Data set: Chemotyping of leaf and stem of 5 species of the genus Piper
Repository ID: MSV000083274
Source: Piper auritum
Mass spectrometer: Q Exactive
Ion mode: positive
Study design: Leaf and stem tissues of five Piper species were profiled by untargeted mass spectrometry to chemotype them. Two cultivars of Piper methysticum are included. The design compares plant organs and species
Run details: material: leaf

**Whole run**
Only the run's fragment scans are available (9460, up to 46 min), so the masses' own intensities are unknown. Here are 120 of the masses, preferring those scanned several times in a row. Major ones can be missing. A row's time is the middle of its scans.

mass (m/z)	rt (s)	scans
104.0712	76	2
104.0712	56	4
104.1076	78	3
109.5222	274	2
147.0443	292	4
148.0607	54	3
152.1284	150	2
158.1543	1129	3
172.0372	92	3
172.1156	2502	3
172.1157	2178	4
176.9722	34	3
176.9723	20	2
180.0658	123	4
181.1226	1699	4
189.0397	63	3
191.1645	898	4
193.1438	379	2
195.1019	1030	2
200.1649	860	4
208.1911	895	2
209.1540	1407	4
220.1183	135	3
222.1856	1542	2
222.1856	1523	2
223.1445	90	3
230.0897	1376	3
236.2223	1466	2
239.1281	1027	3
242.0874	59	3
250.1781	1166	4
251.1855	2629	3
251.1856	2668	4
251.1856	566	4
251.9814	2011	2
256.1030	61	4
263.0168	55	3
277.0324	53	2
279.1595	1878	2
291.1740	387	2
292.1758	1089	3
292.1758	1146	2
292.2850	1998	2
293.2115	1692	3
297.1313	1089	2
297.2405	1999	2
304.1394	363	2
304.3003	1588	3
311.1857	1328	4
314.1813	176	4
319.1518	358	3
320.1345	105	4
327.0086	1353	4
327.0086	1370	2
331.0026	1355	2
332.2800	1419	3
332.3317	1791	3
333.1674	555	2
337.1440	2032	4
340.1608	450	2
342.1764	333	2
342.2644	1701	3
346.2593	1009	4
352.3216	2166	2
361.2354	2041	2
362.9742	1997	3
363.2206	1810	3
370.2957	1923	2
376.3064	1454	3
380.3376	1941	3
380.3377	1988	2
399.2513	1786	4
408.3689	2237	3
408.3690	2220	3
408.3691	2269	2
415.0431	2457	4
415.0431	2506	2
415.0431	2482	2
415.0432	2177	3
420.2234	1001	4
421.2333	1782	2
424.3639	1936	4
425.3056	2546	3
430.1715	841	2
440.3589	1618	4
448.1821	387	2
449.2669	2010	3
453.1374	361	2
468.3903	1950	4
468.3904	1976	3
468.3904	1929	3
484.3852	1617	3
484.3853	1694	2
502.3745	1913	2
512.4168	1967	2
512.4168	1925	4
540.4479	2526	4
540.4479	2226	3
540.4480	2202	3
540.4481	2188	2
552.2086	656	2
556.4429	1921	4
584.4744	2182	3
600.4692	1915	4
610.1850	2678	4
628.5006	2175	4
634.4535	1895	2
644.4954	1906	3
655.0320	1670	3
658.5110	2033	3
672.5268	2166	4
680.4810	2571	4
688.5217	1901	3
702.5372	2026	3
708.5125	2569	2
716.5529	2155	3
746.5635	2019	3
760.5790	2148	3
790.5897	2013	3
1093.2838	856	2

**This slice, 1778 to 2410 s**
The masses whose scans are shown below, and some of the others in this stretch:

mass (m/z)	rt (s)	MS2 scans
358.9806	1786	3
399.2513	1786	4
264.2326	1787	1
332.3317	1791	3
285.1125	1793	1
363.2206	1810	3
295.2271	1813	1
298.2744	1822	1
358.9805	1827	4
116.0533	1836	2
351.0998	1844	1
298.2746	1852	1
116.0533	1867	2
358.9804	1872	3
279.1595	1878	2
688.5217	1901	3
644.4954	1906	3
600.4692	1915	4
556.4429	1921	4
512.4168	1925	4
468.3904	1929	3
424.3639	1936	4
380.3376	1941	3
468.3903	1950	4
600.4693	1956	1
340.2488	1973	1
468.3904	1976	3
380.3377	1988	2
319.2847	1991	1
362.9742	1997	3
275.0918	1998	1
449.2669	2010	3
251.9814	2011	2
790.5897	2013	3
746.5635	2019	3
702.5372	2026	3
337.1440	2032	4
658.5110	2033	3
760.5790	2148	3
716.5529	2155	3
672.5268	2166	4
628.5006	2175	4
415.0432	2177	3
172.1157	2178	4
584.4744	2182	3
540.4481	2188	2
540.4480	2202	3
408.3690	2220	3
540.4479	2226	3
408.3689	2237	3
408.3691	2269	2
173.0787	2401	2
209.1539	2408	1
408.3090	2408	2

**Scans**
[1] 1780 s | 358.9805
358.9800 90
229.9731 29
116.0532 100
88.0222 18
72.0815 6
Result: Reads as aluminium adduct ion (AlC15H8O7S+).

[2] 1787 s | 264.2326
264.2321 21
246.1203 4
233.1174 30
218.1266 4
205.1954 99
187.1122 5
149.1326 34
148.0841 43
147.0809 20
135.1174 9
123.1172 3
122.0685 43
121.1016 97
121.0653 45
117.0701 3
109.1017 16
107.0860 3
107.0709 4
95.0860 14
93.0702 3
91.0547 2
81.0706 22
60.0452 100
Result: C17H30NO+; most likely C17H29NO as [M+H]+. No structure assigned.
Fragment ions: m/z 60.0452 C2H6NO+; m/z 81.0706 C6H9+; m/z 95.0860 C7H11+; m/z 109.1017 C8H13+; m/z 121.0653 C8H9O+; m/z 121.1016 C9H13+; m/z 135.1174 C10H15+; m/z 149.1326 C11H17+; m/z 205.1954 C15H25+; m/z 264.2321 C17H30NO+ precursor

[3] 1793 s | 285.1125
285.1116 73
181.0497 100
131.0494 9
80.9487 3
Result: C17H17O4+; most likely C17H16O4 as [M+H]+. No structure assigned.
Fragment ions: m/z 131.0494 C9H7O+; m/z 181.0497 C9H9O4+; m/z 285.1116 C17H17O4+ precursor
Chance of each structure for C17H16O4 [M+H]+: Flavokawain b, COc1cc(O)c(C(=O)C=Cc2ccccc2)c(OC)c1 (7%); Alpinetin Methyl Ether, COc1cc(OC)c2c(c1)OC(c1ccccc1)CC2=O (6%); 2',4'-dihydroxy-3'-methyl-6'-methoxychalcone, COc1cc(O)c(C)c(O)c1C(=O)C=Cc1ccccc1 (4%); not listed (83%)

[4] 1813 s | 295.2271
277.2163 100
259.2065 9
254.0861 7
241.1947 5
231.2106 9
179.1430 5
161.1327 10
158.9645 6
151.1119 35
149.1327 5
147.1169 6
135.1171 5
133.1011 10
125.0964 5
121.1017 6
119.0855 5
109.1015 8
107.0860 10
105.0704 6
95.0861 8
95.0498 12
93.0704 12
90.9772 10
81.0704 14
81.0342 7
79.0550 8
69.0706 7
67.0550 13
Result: A weak lead: FA 18:3;O, C18H30O3, [M+H]+.
Fragment ions: m/z 67.0550 C5H7+; m/z 69.0706 C5H9+; m/z 79.0550 C6H7+; m/z 81.0342 C5H5O+; m/z 81.0704 C6H9+; m/z 93.0704 C7H9+; m/z 95.0498 C6H7O+; m/z 95.0861 C7H11+; m/z 105.0704 C8H9+; m/z 107.0860 C8H11+; m/z 109.1015 C8H13+; m/z 119.0855 C9H11+; m/z 121.1017 C9H13+; m/z 125.0964 C8H13O+; m/z 133.1011 C10H13+; m/z 135.1171 C10H15+; m/z 147.1169 C11H15+; m/z 149.1327 C11H17+; m/z 151.1119 C10H15O+; m/z 161.1327 C12H17+; m/z 179.1430 C12H19O+; m/z 231.2106 C17H27+; m/z 241.1947 C18H25+; m/z 259.2065 C18H27O+; m/z 277.2163 C18H29O2+

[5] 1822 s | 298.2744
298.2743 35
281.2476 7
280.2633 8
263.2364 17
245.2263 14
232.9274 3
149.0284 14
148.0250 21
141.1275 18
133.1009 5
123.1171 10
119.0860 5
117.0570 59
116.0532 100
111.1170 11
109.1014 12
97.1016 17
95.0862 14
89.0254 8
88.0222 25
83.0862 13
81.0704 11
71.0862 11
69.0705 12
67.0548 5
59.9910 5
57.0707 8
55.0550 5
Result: Ion formula C18H36NO2+; adduct and structure open.

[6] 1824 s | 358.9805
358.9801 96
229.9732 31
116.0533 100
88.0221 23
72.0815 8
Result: Reads as aluminium adduct ion (AlC15H8O7S+).

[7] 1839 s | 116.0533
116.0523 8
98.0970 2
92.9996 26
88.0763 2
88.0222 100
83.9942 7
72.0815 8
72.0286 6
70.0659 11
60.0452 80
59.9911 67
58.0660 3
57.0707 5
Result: Tentatively Butyl isothiocyanate, CCCCN=C=S (C5H9NS, [M+H]+).
Fragment ions: m/z 57.0707 C4H9+; m/z 59.9911 CH2NS+; m/z 70.0659 C4H8N+; m/z 72.0815 C4H10N+; m/z 88.0222 C3H6NS+; m/z 116.0523 C5H10NS+ precursor
Chance of each structure for C5H9NS [M+H]+: Butyl isothiocyanate, CCCCN=C=S (57%); 2-isothiocyanatobutane, CCC(C)N=C=S (7%); Isobutyl isothiocyanate, CC(C)CN=C=S (3%); not listed (33%)

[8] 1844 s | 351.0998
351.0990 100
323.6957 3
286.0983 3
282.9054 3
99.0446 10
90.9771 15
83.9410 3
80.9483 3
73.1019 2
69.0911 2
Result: Ion formula C19H20KO4+; adduct and structure open. Another ion of the same compound would help confirm this.

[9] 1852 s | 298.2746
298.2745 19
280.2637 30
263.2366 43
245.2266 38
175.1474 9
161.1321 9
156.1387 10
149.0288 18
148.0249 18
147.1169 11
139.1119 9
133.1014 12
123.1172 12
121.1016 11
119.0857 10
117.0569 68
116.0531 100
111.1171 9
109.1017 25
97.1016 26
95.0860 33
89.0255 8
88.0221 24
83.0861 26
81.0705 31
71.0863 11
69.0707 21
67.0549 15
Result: Ion formula C18H36NO2+; adduct and structure open.
Fragment ions: m/z 67.0549 C5H7+; m/z 69.0707 C5H9+; m/z 71.0863 C5H11+; m/z 81.0705 C6H9+; m/z 83.0861 C6H11+; m/z 95.0860 C7H11+; m/z 97.1016 C7H13+; m/z 109.1017 C8H13+; m/z 111.1171 C8H15+; m/z 119.0857 C9H11+; m/z 121.1016 C9H13+; m/z 123.1172 C9H15+; m/z 133.1014 C10H13+; m/z 139.1119 C9H15O+; m/z 147.1169 C11H15+; m/z 156.1387 C9H18NO+; m/z 161.1321 C12H17+; m/z 245.2266 C18H29+; m/z 263.2366 C18H31O+; m/z 280.2637 C18H34NO+; m/z 298.2745 C18H36NO2+ precursor
Chance of each structure for C18H35NO2 [M+H]+: 8-(3-octylaziridin-2-yl)octanoic acid, CCCCCCCCC1NC1CCCCCCCC(=O)O (8%); 12-aminooctadec-9-enoic acid, CCCCCCC(N)CC=CCCCCCCCC(=O)O (4%); not listed (88%)

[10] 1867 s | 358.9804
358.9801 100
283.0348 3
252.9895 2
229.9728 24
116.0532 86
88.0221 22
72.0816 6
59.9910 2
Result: Reads as aluminium adduct ion (AlC15H8O7S+).

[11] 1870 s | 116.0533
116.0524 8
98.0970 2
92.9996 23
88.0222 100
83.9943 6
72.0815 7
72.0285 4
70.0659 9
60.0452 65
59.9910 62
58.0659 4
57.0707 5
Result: Tentatively Butyl isothiocyanate, CCCCN=C=S (C5H9NS, [M+H]+).
Fragment ions: m/z 57.0707 C4H9+; m/z 59.9910 CH2NS+; m/z 70.0659 C4H8N+; m/z 72.0815 C4H10N+; m/z 88.0222 C3H6NS+; m/z 116.0524 C5H10NS+ precursor
Chance of each structure for C5H9NS [M+H]+: Butyl isothiocyanate, CCCCN=C=S (57%); 2-isothiocyanatobutane, CCC(C)N=C=S (7%); Isobutyl isothiocyanate, CC(C)CN=C=S (3%); not listed (33%)

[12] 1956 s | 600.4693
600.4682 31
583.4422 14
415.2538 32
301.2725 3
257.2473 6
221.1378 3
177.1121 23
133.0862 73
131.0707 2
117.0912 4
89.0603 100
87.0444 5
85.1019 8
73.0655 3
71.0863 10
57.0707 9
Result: Polidocanol, C30H62O10, [M+NH4]+, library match (level 2). SMILES CCCCCCCCCCCCOCCOCCOCCOCCOCCOCCOCCOCCOCCO Branching and double-bond position are not determined by this spectrum.
Fragment ions: m/z 57.0707 C4H9+; m/z 71.0863 C5H11+; m/z 73.0655 C4H9O+; m/z 85.1019 C6H13+; m/z 89.0603 C4H9O2+; m/z 117.0912 C6H13O2+; m/z 133.0862 C6H13O3+; m/z 177.1121 C8H17O4+; m/z 257.2473 C16H33O2+; m/z 583.4422 C30H63O10+; m/z 600.4682 C30H66NO10+ precursor

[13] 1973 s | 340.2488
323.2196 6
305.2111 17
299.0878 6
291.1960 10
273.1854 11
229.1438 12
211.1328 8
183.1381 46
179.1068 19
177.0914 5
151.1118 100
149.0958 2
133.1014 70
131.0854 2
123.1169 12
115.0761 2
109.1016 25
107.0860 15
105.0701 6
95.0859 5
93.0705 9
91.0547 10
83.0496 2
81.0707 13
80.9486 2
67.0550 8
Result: Ion formula C19H34NO4+; adduct and structure open.
Fragment ions: m/z 67.0550 C5H7+; m/z 81.0707 C6H9+; m/z 91.0547 C7H7+; m/z 93.0705 C7H9+; m/z 95.0859 C7H11+; m/z 105.0701 C8H9+; m/z 107.0860 C8H11+; m/z 109.1016 C8H13+; m/z 123.1169 C9H15+; m/z 133.1014 C10H13+; m/z 151.1118 C10H15O+; m/z 177.0914 C11H13O2+; m/z 179.1068 C11H15O2+; m/z 183.1381 C11H19O2+; m/z 211.1328 C12H19O3+; m/z 229.1438 C12H21O4+; m/z 273.1854 C18H25O2+; m/z 291.1960 C18H27O3+; m/z 305.2111 C19H29O3+

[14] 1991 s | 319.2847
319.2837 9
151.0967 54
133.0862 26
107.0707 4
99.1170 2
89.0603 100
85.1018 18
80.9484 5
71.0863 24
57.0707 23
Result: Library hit: Triethylene Glycol Monododecyl Ether; C18H38O4; [M+H]+; CCCCCCCCCCCCOCCOCCOCCO. Chain isomers are possible.
Fragment ions: m/z 57.0707 C4H9+; m/z 71.0863 C5H11+; m/z 85.1018 C6H13+; m/z 99.1170 C7H15+; m/z 107.0707 C4H11O3+; m/z 151.0967 C6H15O4+; m/z 319.2837 C18H39O4+ precursor

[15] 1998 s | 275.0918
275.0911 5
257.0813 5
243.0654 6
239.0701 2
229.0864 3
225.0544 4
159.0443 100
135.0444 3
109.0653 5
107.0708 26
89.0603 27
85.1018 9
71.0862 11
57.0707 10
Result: [M+H]+ of C15H14O5. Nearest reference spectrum methysticin, COC1=CC(=O)OC(C=Cc2ccc3c(c2)OCO3)C1; the fit is partial, so an isomer is as likely.
Fragment ions: m/z 109.0653 C7H9O+; m/z 159.0443 C10H7O2+; m/z 225.0544 C14H9O3+; m/z 229.0864 C14H13O3+; m/z 239.0701 C15H11O3+; m/z 243.0654 C14H11O4+; m/z 257.0813 C15H13O4+; m/z 275.0911 C15H15O5+ precursor

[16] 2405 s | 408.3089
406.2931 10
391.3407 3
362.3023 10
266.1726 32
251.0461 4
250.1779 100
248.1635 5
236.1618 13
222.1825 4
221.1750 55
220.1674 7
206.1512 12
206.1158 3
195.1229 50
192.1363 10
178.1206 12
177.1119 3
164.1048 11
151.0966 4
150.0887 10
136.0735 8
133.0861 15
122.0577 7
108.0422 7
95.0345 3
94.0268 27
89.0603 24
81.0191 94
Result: Small ions: 133.0861 C6H13O3+, 89.0603 C4H9O2+. Possible markers: 133.0861 (polyethylene glycol unit), 89.0603 (polyethylene glycol unit).

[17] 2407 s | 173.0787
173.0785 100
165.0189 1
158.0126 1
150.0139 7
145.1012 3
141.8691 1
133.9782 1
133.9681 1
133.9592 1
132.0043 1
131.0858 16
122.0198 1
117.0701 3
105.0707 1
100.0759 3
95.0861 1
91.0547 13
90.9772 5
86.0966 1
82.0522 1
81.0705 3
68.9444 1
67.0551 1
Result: Ion formula C6H14NaO4+; adduct and structure open. Another ion of the same compound would help confirm this.

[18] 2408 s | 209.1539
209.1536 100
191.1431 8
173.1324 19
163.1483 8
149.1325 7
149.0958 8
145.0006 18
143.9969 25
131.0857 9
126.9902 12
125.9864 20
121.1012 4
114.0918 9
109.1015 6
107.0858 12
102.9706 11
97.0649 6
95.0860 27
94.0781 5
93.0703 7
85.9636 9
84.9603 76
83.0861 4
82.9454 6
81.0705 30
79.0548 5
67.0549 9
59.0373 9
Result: Ion formula C13H21O2+; adduct and structure open.

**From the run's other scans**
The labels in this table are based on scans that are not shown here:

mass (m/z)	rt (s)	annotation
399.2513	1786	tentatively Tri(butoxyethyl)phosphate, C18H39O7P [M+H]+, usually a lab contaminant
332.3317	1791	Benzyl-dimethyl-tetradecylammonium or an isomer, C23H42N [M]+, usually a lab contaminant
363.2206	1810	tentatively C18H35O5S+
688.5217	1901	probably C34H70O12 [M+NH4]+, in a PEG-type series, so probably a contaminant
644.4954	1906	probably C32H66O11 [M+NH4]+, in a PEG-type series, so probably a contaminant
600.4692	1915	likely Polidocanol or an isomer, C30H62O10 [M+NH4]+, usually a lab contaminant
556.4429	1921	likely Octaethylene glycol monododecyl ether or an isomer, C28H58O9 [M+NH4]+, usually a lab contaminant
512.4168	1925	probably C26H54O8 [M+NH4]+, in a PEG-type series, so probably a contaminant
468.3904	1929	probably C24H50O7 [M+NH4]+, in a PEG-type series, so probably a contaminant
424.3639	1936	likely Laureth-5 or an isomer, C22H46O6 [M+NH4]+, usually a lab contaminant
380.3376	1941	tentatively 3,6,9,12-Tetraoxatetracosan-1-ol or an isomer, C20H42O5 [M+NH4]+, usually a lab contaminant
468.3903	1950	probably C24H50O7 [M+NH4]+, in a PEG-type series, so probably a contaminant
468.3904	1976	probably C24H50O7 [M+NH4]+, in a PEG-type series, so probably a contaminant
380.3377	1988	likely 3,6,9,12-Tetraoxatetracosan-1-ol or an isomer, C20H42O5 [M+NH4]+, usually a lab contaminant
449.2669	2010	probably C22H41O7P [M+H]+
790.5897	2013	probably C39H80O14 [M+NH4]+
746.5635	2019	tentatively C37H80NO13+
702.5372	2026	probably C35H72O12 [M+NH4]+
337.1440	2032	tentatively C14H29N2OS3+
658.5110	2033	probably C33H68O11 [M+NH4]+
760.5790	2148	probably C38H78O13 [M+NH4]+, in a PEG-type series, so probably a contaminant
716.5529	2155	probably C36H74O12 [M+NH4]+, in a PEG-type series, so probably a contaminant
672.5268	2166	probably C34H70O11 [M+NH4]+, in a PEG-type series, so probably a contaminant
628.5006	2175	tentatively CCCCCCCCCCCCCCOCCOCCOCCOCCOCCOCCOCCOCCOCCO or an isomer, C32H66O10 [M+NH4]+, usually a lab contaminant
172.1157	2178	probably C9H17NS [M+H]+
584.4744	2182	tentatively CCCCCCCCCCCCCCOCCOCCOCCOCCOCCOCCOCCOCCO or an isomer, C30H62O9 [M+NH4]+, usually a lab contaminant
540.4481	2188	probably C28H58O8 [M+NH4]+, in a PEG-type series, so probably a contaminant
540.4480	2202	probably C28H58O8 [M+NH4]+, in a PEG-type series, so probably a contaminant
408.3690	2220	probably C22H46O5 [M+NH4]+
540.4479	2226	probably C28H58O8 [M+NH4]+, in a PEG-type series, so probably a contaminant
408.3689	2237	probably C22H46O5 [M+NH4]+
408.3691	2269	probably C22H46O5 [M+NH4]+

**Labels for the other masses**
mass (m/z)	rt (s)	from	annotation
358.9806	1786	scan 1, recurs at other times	probably an aluminium adduct ion (perhaps background, or a peak's tail)
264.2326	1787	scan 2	probably C17H29NO [M+H]+
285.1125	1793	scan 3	probably C17H16O4 [M+H]+
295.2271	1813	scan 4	tentatively FA 18:3;O, C18H30O3 [M+H]+
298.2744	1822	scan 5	probably C18H36NO2+
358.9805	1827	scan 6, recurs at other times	probably an aluminium adduct ion (perhaps background, or a peak's tail)
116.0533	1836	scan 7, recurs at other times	tentatively Butyl isothiocyanate, C5H9NS [M+H]+ (perhaps background, or a peak's tail)
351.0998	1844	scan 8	probably C19H20KO4+
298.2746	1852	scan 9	C18H36NO2+
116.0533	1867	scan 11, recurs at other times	tentatively Butyl isothiocyanate, C5H9NS [M+H]+ (perhaps background, or a peak's tail)
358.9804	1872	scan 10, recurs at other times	probably an aluminium adduct ion (perhaps background, or a peak's tail)
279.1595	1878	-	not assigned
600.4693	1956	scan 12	putatively Polidocanol or an isomer, C30H62O10 [M+NH4]+, usually a lab contaminant
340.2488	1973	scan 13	C19H34NO4+
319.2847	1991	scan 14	putatively Triethylene Glycol Monododecyl Ether or an isomer, C18H38O4 [M+H]+, usually a lab contaminant
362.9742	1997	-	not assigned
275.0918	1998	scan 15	tentatively methysticin or an isomer, C15H14O5 [M+H]+
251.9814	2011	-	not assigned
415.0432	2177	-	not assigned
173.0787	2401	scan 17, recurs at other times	probably C6H14NaO4+ (perhaps background, or a peak's tail)
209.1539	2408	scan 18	probably C13H21O2+
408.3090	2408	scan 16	not assigned